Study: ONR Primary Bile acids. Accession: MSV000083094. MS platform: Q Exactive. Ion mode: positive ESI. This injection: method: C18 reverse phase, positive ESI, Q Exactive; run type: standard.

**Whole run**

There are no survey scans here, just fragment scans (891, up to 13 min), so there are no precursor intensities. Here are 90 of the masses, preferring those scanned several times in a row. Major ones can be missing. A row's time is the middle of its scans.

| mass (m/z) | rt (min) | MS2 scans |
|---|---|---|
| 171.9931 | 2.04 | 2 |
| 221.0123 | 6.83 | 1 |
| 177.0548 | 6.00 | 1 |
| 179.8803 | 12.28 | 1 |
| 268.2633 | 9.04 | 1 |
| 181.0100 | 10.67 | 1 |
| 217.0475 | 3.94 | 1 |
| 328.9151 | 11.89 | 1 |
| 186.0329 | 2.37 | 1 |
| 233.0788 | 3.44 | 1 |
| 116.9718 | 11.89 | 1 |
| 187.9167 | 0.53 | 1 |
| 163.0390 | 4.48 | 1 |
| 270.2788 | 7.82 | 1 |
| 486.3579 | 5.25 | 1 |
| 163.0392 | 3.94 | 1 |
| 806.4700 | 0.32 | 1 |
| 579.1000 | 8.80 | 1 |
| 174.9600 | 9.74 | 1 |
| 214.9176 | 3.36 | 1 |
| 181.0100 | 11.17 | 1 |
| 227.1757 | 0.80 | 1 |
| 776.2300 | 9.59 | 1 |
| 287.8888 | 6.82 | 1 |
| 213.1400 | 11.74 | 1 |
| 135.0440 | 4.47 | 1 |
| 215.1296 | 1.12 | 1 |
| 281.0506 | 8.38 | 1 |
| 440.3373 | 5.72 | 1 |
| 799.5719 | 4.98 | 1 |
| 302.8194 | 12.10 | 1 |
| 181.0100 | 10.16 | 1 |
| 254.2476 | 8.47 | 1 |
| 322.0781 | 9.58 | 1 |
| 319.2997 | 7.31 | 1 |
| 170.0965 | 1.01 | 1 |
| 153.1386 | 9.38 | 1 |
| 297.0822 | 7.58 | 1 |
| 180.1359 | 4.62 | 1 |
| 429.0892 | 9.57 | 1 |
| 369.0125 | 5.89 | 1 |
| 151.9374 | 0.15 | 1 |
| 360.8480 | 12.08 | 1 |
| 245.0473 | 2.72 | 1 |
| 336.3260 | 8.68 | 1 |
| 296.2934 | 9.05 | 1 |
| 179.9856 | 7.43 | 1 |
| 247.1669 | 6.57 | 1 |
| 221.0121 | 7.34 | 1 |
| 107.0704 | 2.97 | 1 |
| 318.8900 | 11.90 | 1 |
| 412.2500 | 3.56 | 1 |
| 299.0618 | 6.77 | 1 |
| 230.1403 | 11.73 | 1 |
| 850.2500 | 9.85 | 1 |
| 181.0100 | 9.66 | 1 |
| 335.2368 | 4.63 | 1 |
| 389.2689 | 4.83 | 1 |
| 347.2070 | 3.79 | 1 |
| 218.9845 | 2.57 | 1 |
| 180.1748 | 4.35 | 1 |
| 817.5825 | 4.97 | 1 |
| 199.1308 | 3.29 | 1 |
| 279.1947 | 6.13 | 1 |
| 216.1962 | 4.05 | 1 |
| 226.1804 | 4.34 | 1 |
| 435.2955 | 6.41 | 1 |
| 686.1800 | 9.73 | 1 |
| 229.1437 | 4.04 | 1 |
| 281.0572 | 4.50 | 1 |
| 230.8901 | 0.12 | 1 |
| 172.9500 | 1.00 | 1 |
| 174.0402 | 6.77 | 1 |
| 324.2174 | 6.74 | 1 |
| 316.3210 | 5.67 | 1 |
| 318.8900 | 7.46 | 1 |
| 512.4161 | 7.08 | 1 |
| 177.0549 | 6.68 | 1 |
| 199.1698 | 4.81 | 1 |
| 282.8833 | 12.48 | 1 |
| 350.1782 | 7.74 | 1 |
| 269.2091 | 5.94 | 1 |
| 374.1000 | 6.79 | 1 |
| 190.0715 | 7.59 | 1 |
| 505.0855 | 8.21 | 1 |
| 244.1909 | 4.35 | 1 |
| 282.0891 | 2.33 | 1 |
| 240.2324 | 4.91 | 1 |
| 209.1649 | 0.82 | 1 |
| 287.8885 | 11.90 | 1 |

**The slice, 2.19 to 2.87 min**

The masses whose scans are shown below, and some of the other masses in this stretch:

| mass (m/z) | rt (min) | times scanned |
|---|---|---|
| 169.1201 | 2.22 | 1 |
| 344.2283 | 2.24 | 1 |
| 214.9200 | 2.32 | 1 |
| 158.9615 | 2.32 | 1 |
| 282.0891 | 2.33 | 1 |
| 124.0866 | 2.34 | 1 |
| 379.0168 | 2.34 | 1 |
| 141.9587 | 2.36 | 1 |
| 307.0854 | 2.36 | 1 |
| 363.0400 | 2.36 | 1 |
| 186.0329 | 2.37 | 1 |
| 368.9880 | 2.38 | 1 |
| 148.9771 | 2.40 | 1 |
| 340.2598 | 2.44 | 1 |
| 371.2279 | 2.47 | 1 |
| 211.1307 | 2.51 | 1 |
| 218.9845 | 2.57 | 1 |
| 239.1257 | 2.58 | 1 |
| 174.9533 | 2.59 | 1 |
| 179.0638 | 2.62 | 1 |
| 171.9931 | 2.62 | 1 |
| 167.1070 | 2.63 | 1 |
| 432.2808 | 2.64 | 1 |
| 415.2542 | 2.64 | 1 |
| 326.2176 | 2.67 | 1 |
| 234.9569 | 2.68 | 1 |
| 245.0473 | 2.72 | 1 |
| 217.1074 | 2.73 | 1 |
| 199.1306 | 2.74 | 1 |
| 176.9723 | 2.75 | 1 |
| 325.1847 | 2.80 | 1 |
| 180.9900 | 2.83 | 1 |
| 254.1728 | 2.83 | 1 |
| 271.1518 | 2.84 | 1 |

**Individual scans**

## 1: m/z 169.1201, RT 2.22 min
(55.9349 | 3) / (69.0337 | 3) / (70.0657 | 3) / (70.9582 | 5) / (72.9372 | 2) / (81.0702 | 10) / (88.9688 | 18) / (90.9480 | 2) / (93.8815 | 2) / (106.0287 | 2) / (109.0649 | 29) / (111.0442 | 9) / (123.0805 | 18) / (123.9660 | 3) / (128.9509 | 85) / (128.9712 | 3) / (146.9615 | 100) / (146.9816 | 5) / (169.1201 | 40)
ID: Reads as inorganic or metal-containing ion. (p = 0.80)

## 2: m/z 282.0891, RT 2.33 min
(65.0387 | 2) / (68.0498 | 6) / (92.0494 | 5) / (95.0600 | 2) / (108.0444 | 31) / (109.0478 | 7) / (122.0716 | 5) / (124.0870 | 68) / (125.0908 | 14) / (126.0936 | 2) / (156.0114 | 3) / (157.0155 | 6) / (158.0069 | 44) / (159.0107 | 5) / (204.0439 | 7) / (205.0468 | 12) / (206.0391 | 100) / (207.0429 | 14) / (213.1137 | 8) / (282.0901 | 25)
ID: No confident match or formula.

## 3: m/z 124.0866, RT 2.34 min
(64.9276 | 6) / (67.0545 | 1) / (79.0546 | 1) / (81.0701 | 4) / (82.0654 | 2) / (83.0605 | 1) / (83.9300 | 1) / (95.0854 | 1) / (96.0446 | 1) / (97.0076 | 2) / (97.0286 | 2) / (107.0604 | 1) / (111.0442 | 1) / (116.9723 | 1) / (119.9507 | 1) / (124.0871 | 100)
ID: Ion C6H10N3+, likely [M+H]+ of C6H9N3; structure open.

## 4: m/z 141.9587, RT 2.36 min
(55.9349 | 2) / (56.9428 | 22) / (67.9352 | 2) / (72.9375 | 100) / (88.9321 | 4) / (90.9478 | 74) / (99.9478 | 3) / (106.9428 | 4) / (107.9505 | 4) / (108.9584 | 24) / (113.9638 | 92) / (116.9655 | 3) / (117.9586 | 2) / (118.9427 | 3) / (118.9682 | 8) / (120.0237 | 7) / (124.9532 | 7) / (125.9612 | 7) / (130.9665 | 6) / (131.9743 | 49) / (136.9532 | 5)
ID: Reads as inorganic or metal-containing ion. (p = 0.80)

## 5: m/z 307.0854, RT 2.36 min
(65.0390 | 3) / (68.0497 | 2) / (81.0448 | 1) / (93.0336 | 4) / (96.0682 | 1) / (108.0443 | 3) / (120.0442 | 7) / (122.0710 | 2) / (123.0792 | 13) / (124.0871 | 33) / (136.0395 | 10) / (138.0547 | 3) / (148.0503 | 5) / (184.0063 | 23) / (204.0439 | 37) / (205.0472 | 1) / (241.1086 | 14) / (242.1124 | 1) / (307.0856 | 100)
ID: [M+H]+ of C13H14N4O3S, probably Cc1cc(C)nc(NS(=O)(=O)c2ccc(NC=O)cc2)n1. (p = 0.73). Class: Benzene and substituted derivatives.
Peak assignments:
- m/z 65.0390 C5H5+
- m/z 68.0497 C4H6N+
- m/z 93.0336 C6H5O+
- m/z 108.0443 C6H6NO+
- m/z 120.0442 C7H6NO+
- m/z 122.0710 C6H8N3+
- m/z 123.0792 C6H9N3+•
- m/z 124.0871 C6H10N3+
- m/z 136.0395 C7H6NO2+
- m/z 138.0547 C7H8NO2+
- m/z 148.0503 C7H6N3O+
- m/z 184.0063 C7H6NO3S+
- m/z 204.0439 C6H10N3O3S+
- m/z 241.1086 C13H13N4O+
- m/z 307.0856 precursor
Ranked candidates for C13H14N4O3S [M+H]+:
- 0.73 Cc1cc(C)nc(NS(=O)(=O)c2ccc(NC=O)cc2)n1
- 0.27 not listed

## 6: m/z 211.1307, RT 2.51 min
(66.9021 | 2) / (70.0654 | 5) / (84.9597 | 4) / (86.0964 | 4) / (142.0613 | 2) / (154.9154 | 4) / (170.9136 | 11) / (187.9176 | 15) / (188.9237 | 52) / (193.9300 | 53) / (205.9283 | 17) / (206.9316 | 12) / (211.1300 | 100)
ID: No confident match or formula.

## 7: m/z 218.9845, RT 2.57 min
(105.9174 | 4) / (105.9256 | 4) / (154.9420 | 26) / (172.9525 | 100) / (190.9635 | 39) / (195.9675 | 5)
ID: Reads as inorganic or metal-containing ion. (p = 0.80)

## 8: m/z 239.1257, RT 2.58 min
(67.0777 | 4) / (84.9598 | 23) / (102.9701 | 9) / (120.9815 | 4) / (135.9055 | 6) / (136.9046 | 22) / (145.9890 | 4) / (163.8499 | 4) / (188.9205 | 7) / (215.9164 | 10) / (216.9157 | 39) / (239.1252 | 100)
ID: Tentative composition C11H20NaO4+. Another ion of the same compound would help confirm this.

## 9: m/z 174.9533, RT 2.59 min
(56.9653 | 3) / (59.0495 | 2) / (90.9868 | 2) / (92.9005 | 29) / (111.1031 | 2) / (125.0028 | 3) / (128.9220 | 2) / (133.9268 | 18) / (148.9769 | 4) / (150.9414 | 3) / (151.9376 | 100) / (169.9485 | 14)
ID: Reads as inorganic or metal-containing ion. (p = 0.80)

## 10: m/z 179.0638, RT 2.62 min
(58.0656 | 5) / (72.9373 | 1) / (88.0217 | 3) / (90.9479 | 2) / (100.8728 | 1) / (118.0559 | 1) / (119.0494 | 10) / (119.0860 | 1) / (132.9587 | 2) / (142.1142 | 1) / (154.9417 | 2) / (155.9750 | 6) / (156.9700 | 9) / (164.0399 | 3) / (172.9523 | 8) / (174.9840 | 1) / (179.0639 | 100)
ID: Unassigned.

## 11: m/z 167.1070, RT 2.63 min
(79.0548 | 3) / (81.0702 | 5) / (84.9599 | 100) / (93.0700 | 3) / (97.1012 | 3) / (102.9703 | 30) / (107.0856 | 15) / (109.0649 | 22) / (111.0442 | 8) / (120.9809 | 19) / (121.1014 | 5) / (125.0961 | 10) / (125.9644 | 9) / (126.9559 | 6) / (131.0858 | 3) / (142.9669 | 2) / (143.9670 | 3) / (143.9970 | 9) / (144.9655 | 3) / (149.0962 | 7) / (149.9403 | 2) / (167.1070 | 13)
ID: Tentative composition C10H15O2+. The call may need more than this one scan. Some main peaks are unassigned, so the spectrum may be mixed.

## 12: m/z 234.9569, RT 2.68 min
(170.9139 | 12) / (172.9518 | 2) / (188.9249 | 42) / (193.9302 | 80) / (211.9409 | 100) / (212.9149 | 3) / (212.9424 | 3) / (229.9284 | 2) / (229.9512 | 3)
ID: Reads as inorganic or metal-containing ion. (p = 0.80)

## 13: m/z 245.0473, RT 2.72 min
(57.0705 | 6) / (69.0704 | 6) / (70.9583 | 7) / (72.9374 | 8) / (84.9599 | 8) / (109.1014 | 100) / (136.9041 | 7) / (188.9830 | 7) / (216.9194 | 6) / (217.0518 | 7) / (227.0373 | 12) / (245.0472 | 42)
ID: Precursor loses H2O to 227.0373. Ranked ion formulas (unconfirmed): C10H13O5S+, score 0.15; C10H16Cl2NaO+, score 0.13.

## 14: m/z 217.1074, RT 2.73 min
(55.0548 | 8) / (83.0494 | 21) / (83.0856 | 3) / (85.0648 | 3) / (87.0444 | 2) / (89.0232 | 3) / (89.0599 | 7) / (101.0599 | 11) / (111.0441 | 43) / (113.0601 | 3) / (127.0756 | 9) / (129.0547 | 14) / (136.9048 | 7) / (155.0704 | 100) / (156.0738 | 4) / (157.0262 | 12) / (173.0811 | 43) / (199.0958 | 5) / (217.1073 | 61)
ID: [M+H]+ of C10H16O5; best candidate, uncertain: Lactone G (AA-DEG), O=C1CCCCC(=O)OCCOCCO1. (p = 0.62).
Peak assignments:
- m/z 55.0548 C4H7+
- m/z 83.0494 C5H7O+
- m/z 89.0599 C4H9O2+
- m/z 101.0599 C5H9O2+
- m/z 111.0441 C6H7O2+
- m/z 127.0756 C7H11O2+
- m/z 129.0547 C6H9O3+
- m/z 155.0704 C8H11O3+
- m/z 173.0811 C8H13O4+
- m/z 199.0958 C10H15O4+
- m/z 217.1073 precursor
Ranked candidates for C10H16O5 [M+H]+:
- 0.62 Lactone G (AA-DEG), O=C1CCCCC(=O)OCCOCCO1
- 0.38 not listed

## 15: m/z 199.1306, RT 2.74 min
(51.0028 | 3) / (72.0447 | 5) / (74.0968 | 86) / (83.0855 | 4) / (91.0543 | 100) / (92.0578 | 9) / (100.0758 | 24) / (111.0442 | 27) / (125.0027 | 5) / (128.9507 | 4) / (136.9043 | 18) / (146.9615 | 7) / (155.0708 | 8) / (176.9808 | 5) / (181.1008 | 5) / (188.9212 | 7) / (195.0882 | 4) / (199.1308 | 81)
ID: Not annotated.

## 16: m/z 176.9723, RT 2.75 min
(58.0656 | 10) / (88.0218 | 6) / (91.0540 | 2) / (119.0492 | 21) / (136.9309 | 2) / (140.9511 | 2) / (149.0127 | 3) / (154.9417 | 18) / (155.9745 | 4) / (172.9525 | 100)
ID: Reads as inorganic or metal-containing ion. (p = 0.80)

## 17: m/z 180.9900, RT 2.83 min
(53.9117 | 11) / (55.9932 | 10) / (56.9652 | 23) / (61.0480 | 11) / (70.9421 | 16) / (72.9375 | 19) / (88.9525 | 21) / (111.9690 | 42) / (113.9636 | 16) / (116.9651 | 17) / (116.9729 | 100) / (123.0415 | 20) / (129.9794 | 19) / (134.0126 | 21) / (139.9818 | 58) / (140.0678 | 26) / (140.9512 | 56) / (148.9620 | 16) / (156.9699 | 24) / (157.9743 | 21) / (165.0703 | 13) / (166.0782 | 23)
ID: Reads as inorganic or metal-containing ion. (p = 0.65)

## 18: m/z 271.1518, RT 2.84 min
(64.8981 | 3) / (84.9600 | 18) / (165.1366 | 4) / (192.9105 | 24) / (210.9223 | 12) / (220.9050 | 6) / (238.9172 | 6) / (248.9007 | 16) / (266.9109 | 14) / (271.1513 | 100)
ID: Reads as inorganic or metal-containing ion. (p = 0.80)

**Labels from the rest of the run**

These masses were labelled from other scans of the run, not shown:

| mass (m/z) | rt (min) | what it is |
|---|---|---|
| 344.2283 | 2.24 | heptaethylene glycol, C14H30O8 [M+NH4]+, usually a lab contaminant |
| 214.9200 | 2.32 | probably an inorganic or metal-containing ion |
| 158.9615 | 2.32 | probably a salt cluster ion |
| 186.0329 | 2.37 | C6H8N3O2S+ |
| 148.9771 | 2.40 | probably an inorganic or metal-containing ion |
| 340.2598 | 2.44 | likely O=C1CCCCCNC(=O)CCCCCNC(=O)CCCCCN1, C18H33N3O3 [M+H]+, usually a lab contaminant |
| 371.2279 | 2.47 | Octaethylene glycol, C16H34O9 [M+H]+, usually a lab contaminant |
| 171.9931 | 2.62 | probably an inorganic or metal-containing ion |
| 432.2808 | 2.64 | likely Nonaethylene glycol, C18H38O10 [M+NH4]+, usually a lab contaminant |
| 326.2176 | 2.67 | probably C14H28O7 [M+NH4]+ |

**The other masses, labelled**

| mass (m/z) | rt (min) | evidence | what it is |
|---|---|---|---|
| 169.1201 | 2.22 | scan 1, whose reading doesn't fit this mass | no label |
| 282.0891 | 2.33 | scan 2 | no label |
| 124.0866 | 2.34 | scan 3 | probably C6H9N3 [M+H]+ |
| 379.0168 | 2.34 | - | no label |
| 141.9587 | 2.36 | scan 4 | probably an inorganic or metal-containing ion |
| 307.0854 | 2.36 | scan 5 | likely Cc1cc(C)nc(NS(=O)(=O)c2ccc(NC=O)cc2)n1, C13H14N4O3S [M+H]+ |
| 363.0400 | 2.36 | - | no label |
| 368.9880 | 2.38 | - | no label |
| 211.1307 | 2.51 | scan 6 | no label |
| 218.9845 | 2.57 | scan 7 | probably an inorganic or metal-containing ion |
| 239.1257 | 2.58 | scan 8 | tentatively C11H20NaO4+ |
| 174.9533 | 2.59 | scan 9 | probably an inorganic or metal-containing ion |
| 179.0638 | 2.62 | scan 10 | no label |
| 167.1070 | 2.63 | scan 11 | tentatively C10H15O2+ (the spectrum may be mixed) |
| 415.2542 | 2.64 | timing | probably [M+H]+ of the molecule that gives 432.2808 (likely Nonaethylene glycol), usually a lab contaminant |
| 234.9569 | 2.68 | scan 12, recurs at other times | probably an inorganic or metal-containing ion (perhaps background, or a peak's tail) |
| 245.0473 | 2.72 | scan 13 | no label |
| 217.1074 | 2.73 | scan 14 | tentatively Lactone G (AA-DEG), C10H16O5 [M+H]+, usually a lab contaminant |
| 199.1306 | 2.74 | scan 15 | no label |
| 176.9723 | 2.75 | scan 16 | probably an inorganic or metal-containing ion |
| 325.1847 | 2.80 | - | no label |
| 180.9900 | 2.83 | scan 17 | probably an inorganic or metal-containing ion |
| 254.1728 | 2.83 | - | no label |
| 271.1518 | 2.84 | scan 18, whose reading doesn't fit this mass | no label |

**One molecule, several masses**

- At 2.64 min, 2 masses probably come from one molecule, likely Nonaethylene glycol (C18H38O10), usually a lab contaminant: 432.2808 [M+NH4]+ and 415.2542 [M+H]+.